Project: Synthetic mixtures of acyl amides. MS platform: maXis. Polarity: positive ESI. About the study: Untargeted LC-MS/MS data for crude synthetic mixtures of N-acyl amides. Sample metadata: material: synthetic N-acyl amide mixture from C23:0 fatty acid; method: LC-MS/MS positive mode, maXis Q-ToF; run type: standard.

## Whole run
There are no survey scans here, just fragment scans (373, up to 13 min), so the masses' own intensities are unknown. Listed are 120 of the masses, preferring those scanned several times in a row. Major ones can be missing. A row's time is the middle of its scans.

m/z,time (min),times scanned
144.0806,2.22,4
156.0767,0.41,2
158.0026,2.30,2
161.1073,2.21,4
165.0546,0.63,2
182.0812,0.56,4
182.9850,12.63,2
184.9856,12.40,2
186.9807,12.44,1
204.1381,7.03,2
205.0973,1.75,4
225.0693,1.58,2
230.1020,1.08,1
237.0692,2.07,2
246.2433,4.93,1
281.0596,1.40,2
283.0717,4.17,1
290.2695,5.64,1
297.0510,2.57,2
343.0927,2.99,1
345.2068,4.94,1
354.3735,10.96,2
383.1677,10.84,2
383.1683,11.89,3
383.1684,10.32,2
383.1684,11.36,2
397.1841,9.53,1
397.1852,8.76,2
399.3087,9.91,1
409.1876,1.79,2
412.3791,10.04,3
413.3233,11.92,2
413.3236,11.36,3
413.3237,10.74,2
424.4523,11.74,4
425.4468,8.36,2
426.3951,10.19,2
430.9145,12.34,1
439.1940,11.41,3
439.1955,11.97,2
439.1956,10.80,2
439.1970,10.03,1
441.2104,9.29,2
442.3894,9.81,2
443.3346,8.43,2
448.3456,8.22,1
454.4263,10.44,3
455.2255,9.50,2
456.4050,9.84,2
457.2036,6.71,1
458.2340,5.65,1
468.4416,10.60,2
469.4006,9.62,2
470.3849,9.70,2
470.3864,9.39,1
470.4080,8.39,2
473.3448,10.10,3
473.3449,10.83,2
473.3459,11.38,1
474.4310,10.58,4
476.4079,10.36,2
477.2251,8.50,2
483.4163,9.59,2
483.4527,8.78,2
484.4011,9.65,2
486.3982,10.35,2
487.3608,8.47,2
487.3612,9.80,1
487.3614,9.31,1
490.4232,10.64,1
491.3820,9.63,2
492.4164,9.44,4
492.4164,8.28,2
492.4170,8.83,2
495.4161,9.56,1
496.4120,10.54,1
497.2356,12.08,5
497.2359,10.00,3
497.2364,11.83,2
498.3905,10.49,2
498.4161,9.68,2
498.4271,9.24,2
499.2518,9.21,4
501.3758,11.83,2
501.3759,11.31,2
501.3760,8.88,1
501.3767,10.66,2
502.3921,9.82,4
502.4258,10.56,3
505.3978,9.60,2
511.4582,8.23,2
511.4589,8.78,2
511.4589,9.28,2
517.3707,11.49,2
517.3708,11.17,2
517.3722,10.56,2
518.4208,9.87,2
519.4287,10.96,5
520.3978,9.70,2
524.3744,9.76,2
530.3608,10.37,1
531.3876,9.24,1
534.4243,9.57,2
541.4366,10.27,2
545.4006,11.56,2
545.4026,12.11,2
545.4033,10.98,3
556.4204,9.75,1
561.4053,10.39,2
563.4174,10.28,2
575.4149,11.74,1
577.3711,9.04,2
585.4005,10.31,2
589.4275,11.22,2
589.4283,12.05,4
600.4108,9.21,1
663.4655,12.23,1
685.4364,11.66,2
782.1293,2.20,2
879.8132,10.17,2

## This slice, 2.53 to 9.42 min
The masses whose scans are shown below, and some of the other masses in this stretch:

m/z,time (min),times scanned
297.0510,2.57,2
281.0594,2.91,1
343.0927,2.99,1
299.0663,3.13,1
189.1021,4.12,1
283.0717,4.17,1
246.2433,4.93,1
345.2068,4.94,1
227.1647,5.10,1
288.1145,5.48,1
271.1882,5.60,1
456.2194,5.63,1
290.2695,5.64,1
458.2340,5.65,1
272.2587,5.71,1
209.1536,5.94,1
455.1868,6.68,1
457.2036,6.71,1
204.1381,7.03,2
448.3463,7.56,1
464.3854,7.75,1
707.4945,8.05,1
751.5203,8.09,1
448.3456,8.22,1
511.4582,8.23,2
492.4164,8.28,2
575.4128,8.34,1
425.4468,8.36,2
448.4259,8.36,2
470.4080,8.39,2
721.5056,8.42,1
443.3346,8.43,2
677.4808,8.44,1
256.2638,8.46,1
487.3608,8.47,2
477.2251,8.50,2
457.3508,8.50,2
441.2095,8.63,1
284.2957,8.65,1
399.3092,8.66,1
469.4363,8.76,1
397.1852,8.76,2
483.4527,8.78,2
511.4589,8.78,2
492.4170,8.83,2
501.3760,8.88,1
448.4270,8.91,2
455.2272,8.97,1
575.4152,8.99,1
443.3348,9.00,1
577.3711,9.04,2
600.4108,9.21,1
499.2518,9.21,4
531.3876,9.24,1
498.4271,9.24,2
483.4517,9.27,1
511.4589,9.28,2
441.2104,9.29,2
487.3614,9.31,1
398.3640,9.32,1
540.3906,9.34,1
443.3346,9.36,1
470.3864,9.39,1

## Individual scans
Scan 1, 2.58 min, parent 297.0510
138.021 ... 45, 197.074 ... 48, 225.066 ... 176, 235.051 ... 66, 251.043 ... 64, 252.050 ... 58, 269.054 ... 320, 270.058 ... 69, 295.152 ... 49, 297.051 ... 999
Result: Ion C15H9N2O5+, likely [M+H]+ of C15H8N2O5; structure open.

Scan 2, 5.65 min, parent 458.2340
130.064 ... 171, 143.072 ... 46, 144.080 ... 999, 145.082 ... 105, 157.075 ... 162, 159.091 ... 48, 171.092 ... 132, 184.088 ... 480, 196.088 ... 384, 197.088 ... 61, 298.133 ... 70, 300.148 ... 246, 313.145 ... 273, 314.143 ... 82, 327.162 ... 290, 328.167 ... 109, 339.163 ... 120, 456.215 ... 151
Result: Fragments with one fitting formula: 171.092 C11H11N2+, 157.075 C10H9N2+, 144.080 C10H10N+, 130.064 C9H8N+. Commonly read as 130.064 (indole methylene), though other structures fit. Formula: undetermined. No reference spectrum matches.

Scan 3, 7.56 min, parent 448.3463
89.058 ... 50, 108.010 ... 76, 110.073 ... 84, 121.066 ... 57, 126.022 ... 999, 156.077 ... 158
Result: Tentatively N-docosanoyltaurine, CCCCCCCCCCCCCCCCCCCCCC(=O)NCCS(=O)(=O)O or a related isomer (C24H49NO4S, [M+H]+).
Peak formulas, by exact mass: 126.022 C2H8NO3S+

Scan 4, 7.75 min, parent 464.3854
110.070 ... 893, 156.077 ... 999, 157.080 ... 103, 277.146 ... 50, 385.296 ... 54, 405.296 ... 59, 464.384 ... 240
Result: [M+H]+ of C27H49N3O3; probably His-C21:0, CCCCCCCCCCCCCCCCCCCCC(=O)NC(Cc1ncc[nH]1)C(=O)O or a near isomer.
Peak formulas, by exact mass: 110.070 C5H8N3+ | 156.077 C6H10N3O2+ | 464.384 C27H50N3O3+ (precursor)
Candidates for C27H49N3O3 [M+H]+, with the chance of each: His-C21:0, CCCCCCCCCCCCCCCCCCCCC(=O)NC(Cc1ncc[nH]1)C(=O)O 0.20 | not listed 0.80

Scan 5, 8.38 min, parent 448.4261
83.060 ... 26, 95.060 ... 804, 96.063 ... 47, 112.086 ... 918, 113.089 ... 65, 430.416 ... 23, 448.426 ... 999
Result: Composition C28H54N3O+; not identified further.
Peak formulas, by exact mass: 95.060 C5H7N2+ | 112.086 C5H10N3+ | 448.426 C28H54N3O+ (precursor)

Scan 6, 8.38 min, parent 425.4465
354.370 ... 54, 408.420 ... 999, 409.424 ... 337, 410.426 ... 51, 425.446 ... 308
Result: Ion C27H57N2O+, likely [M+H]+ of C27H56N2O; structure open.
Peak formulas, by exact mass: 408.420 C27H54NO+ (NH3 lost) | 425.446 C27H57N2O+ (precursor)
Candidates for C27H56N2O [M+H]+, with the chance of each: CCCCCCCCCCCCCCCCCCCCCCCC(=O)NCCCN (in silico) 0.18 | 9-amino-N-octadecylnonanamide, CCCCCCCCCCCCCCCCCCNC(=O)CCCCCCCCN 0.04 | not listed 0.78

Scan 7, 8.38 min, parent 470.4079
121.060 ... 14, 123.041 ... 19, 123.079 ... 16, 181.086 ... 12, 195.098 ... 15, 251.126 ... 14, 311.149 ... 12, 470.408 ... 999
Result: Composition C28H53N3NaO+; not identified further. Another ion of the same compound would help confirm this.

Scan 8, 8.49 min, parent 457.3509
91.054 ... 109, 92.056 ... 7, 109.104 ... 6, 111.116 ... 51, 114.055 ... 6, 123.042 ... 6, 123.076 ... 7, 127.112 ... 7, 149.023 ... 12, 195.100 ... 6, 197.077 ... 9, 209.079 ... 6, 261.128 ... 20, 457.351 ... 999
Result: Fragments with one fitting formula: 127.112 C8H15O+, 114.055 C5H8NO2+, 91.054 C7H7+. Commonly read as 91.054 (benzyl or tropylium), though other structures fit. Formula: undetermined. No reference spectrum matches.

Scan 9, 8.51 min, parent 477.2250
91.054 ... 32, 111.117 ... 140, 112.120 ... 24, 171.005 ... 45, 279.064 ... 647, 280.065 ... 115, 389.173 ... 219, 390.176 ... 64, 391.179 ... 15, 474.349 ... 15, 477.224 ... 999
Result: Tentatively CC(C)C(=O)OCC(C)(C)C(OC(=O)c1ccccc1C(=O)OCc1ccccc1)C(C)C or a related isomer (C27H34O6, [M+Na]+).
Peak formulas, by exact mass: 91.054 C7H7+ | 111.117 C8H15+ | 279.064 C17H11O4+ | 477.224 C27H34NaO6+ (precursor)

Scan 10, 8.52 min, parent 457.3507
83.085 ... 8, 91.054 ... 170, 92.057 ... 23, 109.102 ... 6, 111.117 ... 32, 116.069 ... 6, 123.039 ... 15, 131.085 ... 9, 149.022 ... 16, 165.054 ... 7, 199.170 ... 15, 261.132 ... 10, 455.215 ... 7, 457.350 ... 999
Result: Fragments with one fitting formula: 131.085 C10H11+, 111.117 C8H15+, 91.054 C7H7+. Commonly read as 91.054 (benzyl or tropylium), though other structures fit. Formula: undetermined. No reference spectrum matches.

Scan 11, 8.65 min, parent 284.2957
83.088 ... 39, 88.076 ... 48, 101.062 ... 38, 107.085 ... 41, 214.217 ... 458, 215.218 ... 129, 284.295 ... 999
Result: Ion C18H38NO+, likely [M+H]+ of C18H37NO; structure open.
Peak formulas, by exact mass: 88.076 C4H10NO+ | 107.085 C8H11+ | 214.217 C13H28NO+ (C5H10 lost) | 284.295 C18H38NO+ (precursor)
Candidates for C18H37NO [M+H]+, with the chance of each: amylamine-C13:0, CCCCCCCCCCCCC(=O)NCCCCC 0.14 | CCCCCCCCCCCCC(=O)NCC(C)CC (in silico) 0.10 | not listed 0.76

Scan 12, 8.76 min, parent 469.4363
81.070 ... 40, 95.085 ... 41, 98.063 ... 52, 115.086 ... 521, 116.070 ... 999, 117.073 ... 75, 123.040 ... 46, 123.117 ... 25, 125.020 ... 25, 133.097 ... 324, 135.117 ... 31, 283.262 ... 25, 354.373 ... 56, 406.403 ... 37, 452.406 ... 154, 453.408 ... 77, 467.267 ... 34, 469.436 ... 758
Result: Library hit: Ornithine-C23:0; C28H56N2O3; [M+H]+; C(CCCC)CCCCCCCCCCCCCCCCCC(=O)NC(CCCN)C(=O)O. Branching and double-bond position are not determined by this spectrum.
Peak formulas, by exact mass: 81.070 C6H9+ | 95.085 C7H11+ | 115.086 C5H11N2O+ | 116.070 C5H10NO2+ | 123.117 C9H15+ | 133.097 C5H13N2O2+ | 135.117 C10H15+ | 283.262 C18H35O2+ | 354.373 C23H48NO+ | 406.403 C27H52NO+ (CH5NO2 lost) | 469.436 C28H57N2O3+ (precursor)

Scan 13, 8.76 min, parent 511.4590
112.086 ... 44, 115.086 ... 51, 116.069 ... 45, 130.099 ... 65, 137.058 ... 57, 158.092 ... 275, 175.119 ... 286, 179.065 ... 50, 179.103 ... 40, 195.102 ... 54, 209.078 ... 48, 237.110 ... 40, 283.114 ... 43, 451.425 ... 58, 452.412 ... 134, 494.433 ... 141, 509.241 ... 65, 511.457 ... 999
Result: Ion C29H59N4O3+, likely [M+H]+ of C29H58N4O3; structure open.
Peak formulas, by exact mass: 112.086 C5H10N3+ | 115.086 C5H11N2O+ | 137.058 C6H7N3O+• | 158.092 C6H12N3O2+ | 175.119 C6H15N4O2+ | 195.102 C11H15O3+ | 451.425 C28H55N2O2+ (CH4N2O lost) | 511.457 C29H59N4O3+ (precursor)
Candidates for C29H58N4O3 [M+H]+, with the chance of each: Arg-C23:0, CCCCCCCCCCCCCCCCCCCCCCC(=O)NC(CCCNC(=N)N)C(=O)O (in silico) 0.14 | not listed 0.86

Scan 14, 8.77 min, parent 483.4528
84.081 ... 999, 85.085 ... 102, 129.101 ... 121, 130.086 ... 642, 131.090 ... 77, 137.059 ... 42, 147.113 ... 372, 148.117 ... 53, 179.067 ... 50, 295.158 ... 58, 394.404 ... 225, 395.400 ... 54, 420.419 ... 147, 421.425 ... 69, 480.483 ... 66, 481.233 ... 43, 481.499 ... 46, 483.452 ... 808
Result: [M+H]+ of C29H58N2O3; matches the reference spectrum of CCCCCCCCCCCCCCCCCCCCCCC(=O)NC(CCCCN)C(=O)O. Branching and double-bond position are not determined by this spectrum.
Peak formulas, by exact mass: 84.081 C5H10N+ | 129.101 C6H13N2O+ | 130.086 C6H12NO2+ | 137.059 C8H9O2+ | 147.113 C6H15N2O2+ | 394.404 C26H52NO+ (C3H7NO2 lost) | 420.419 C28H54NO+ (CH5NO2 lost) | 483.452 C29H59N2O3+ (precursor)

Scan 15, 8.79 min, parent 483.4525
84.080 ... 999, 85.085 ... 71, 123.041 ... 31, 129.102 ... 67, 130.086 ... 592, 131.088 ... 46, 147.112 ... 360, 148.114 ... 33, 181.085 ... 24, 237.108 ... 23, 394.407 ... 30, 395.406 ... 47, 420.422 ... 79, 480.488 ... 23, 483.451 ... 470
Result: [M+H]+ of C29H58N2O3; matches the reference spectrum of CCCCCCCCCCCCCCCCCCCCCCC(=O)NC(CCCCN)C(=O)O. Chain, branch and double-bond positions are not determined.
Peak formulas, by exact mass: 84.080 C5H10N+ | 129.102 C6H13N2O+ | 130.086 C6H12NO2+ | 147.112 C6H15N2O2+ | 181.085 C10H13O3+ | 483.451 C29H59N2O3+ (precursor)

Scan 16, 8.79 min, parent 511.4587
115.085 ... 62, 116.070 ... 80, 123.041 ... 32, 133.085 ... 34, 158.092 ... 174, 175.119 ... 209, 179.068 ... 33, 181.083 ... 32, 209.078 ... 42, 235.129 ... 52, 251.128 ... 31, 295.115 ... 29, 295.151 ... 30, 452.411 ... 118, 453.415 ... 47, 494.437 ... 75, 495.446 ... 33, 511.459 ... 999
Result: Ion C29H59N4O3+, likely [M+H]+ of C29H58N4O3; structure open.

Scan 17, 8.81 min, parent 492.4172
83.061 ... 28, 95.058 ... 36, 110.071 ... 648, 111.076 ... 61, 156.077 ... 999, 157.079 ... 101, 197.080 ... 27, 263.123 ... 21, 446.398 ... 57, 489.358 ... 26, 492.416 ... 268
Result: [M+H]+ of C29H53N3O3; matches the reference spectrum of CCCCCCCCCCCCCCCCCCCCCCC(=O)NC(Cc1ncc[nH]1)C(=O)O. Chain, branch and double-bond positions are not determined.
Peak formulas, by exact mass: 110.071 C5H8N3+ | 156.077 C6H10N3O2+ | 492.416 C29H54N3O3+ (precursor)

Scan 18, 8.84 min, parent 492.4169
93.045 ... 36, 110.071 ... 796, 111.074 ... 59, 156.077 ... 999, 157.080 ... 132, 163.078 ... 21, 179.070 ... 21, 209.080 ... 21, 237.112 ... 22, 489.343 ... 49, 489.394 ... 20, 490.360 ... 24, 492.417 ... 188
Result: Level 2: C29H53N3O3 | [M+H]+ | CCCCCCCCCCCCCCCCCCCCCCC(=O)NC(Cc1ncc[nH]1)C(=O)O Branching and double-bond position are not determined by this spectrum.
Peak formulas, by exact mass: 93.045 C5H5N2+ | 110.071 C5H8N3+ | 156.077 C6H10N3O2+ | 492.417 C29H54N3O3+ (precursor)

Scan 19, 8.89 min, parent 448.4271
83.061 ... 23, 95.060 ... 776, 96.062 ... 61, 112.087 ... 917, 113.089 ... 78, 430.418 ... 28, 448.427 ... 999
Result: Ion C28H54N3O+, likely [M+H]+ of C28H53N3O; structure open.
Peak formulas, by exact mass: 95.060 C5H7N2+ | 112.087 C5H10N3+ | 448.427 C28H54N3O+ (precursor)

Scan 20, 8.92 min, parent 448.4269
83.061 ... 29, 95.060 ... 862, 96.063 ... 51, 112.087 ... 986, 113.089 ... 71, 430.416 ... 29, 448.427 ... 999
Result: Ion C28H54N3O+, likely [M+H]+ of C28H53N3O; structure open.
Peak formulas, by exact mass: 95.060 C5H7N2+ | 112.087 C5H10N3+ | 448.427 C28H54N3O+ (precursor)

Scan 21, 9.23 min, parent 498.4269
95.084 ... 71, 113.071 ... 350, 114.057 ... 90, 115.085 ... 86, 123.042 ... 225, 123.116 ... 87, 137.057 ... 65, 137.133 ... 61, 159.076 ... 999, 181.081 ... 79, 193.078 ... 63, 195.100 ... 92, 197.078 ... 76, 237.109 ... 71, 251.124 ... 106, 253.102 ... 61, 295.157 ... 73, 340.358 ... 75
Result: Ion C28H56N3O4+, likely [M+H]+ of C28H55N3O4; structure open.
Peak formulas, by exact mass: 113.071 C5H9N2O+ | 123.116 C9H15+ | 137.133 C10H17+ | 159.076 C6H11N2O3+ | 340.358 C22H46NO+

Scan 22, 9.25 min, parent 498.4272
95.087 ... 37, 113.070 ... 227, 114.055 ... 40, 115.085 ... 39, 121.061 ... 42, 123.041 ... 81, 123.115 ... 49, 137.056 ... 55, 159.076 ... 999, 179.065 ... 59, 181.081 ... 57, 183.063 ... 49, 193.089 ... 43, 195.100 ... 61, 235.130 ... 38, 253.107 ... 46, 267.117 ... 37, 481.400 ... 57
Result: Ion C28H56N3O4+, likely [M+H]+ of C28H55N3O4; structure open.
Peak formulas, by exact mass: 113.070 C5H9N2O+ | 114.055 C5H8NO2+ | 121.061 C3H9N2O3+ | 137.056 C3H9N2O4+ | 159.076 C6H11N2O3+ | 481.400 C28H53N2O4+ (NH3 lost)
Candidates for C28H55N3O4 [M+H]+, with the chance of each: Citrulline-C22:0, CCCCCCCCCCCCCCCCCCCCCC(=O)NC(CCCNC(N)=O)C(=O)O (in silico) 0.11 | not listed 0.89

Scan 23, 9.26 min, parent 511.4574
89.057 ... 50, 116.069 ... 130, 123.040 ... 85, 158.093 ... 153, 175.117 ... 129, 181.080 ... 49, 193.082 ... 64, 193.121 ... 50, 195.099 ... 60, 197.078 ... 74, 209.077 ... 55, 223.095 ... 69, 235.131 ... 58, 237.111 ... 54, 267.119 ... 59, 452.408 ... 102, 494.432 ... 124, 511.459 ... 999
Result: Ion C29H59N4O3+, likely [M+H]+ of C29H58N4O3; structure open.

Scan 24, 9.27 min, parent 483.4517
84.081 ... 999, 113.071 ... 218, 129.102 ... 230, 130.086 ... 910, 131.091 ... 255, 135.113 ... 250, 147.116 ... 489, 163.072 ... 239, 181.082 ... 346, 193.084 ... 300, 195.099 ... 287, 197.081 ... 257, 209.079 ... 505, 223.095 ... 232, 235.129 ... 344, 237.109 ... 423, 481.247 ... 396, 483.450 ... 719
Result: Ion C29H59N2O3+, likely [M+H]+ of C29H58N2O3; structure open.

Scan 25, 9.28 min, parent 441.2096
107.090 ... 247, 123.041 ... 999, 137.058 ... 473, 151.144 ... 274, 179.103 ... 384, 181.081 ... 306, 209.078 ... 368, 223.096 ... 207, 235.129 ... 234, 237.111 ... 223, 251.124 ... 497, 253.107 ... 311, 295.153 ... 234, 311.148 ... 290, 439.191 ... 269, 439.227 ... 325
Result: Formula: undetermined. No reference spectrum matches.

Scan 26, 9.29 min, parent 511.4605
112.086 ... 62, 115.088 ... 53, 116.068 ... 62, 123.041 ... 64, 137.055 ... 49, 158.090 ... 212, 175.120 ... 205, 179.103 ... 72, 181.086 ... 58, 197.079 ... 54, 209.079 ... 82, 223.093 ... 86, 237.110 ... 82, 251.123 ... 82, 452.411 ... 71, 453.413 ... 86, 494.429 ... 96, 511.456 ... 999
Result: Tentative composition C29H59N4O3+. This scan alone may not settle the call.

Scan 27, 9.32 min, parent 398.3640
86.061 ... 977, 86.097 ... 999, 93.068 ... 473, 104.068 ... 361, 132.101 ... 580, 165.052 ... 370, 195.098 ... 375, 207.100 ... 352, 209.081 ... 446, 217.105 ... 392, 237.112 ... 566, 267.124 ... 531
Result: Composition C24H48NO3+; not identified further. This scan alone may not settle the call.

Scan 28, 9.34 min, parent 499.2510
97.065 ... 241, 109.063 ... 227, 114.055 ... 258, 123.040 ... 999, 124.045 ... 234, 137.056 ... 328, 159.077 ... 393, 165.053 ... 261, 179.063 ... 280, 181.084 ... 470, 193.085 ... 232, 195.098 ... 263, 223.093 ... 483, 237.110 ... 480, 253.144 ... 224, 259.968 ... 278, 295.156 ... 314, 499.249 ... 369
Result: Fragments with one fitting formula: 114.055 C5H8NO2+, 97.065 C6H9O+. Formula: undetermined. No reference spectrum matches.

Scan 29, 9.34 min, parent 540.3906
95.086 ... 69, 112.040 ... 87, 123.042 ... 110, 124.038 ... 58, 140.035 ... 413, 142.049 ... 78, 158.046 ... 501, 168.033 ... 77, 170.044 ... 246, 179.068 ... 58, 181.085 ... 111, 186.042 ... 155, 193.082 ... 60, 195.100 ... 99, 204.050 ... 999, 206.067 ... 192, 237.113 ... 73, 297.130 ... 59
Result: Fragments with one fitting formula: 158.046 C7H4N5+, 112.040 C5H6NO2+. Formula: undetermined. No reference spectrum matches.

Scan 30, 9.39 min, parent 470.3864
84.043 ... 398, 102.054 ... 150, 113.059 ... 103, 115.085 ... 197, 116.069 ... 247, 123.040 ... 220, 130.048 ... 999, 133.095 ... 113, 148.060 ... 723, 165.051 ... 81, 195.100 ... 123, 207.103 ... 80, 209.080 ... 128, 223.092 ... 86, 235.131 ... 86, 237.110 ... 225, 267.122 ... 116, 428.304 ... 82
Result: Formula: undetermined. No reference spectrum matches.

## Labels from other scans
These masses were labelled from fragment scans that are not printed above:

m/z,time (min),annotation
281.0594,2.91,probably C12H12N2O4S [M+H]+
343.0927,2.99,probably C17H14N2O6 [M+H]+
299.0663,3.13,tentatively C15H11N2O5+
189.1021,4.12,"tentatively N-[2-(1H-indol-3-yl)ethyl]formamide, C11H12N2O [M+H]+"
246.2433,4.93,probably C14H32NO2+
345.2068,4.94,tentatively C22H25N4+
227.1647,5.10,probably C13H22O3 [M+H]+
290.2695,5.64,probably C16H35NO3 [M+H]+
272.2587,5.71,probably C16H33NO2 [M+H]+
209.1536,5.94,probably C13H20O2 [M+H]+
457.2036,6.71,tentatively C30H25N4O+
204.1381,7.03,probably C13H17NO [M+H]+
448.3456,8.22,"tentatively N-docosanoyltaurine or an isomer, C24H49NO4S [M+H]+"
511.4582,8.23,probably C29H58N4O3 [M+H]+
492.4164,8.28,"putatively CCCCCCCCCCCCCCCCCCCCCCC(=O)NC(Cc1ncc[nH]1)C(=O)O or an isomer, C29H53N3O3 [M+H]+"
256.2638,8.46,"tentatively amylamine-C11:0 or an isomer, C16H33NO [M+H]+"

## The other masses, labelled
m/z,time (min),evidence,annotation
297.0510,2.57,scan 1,probably C15H8N2O5 [M+H]+
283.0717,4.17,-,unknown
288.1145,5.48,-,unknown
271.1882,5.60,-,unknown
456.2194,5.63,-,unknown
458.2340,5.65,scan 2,unknown
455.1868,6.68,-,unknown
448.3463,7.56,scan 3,"tentatively N-docosanoyltaurine or an isomer, C24H49NO4S [M+H]+"
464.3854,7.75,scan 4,"likely His-C21:0 or an isomer, C27H49N3O3 [M+H]+"
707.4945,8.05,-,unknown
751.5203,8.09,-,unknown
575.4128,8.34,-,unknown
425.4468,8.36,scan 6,probably C27H56N2O [M+H]+
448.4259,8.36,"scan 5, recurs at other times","C28H54N3O+ (perhaps background, or a peak's tail)"
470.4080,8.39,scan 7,probably C28H53N3NaO+
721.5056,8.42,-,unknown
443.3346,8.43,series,"probably an ethoxylated polymer, one of a series with steps of C2H4O"
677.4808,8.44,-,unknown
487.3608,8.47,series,"probably an ethoxylated polymer, one of a series with steps of C2H4O"
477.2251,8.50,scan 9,"tentatively CC(C)C(=O)OCC(C)(C)C(OC(=O)c1ccccc1C(=O)OCc1ccccc1)C(C)C or an isomer, C27H34O6 [M+Na]+, usually a lab contaminant"
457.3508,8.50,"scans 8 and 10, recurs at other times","unknown (perhaps background, or a peak's tail)"
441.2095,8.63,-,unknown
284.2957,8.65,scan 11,probably C18H37NO [M+H]+
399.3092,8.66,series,"probably an ethoxylated polymer, one of a series with steps of C2H4O"
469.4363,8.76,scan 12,"putatively Ornithine-C23:0 or an isomer, C28H56N2O3 [M+H]+"
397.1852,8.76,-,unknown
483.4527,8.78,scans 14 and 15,"putatively CCCCCCCCCCCCCCCCCCCCCCC(=O)NC(CCCCN)C(=O)O or an isomer, C29H58N2O3 [M+H]+"
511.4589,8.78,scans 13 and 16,probably C29H58N4O3 [M+H]+
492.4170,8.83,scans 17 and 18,"putatively CCCCCCCCCCCCCCCCCCCCCCC(=O)NC(Cc1ncc[nH]1)C(=O)O or an isomer, C29H53N3O3 [M+H]+"
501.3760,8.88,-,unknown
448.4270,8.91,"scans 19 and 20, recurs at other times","probably C28H53N3O [M+H]+ (perhaps background, or a peak's tail)"
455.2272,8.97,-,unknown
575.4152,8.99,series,"probably an ethoxylated polymer, one of a series with steps of C2H4O"
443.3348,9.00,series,"probably an ethoxylated polymer, one of a series with steps of C2H4O"
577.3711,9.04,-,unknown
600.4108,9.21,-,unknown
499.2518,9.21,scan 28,unknown
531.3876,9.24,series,"probably an ethoxylated polymer, one of a series with steps of C2H4O"
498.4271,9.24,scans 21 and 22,probably C28H55N3O4 [M+H]+
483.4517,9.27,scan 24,probably C29H58N2O3 [M+H]+
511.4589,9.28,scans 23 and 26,probably C29H58N4O3 [M+H]+
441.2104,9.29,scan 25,unknown
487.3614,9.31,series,"probably an ethoxylated polymer, one of a series with steps of C2H4O"
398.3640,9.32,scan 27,probably C24H48NO3+
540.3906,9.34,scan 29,unknown
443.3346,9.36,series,"probably an ethoxylated polymer, one of a series with steps of C2H4O"
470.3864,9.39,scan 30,unknown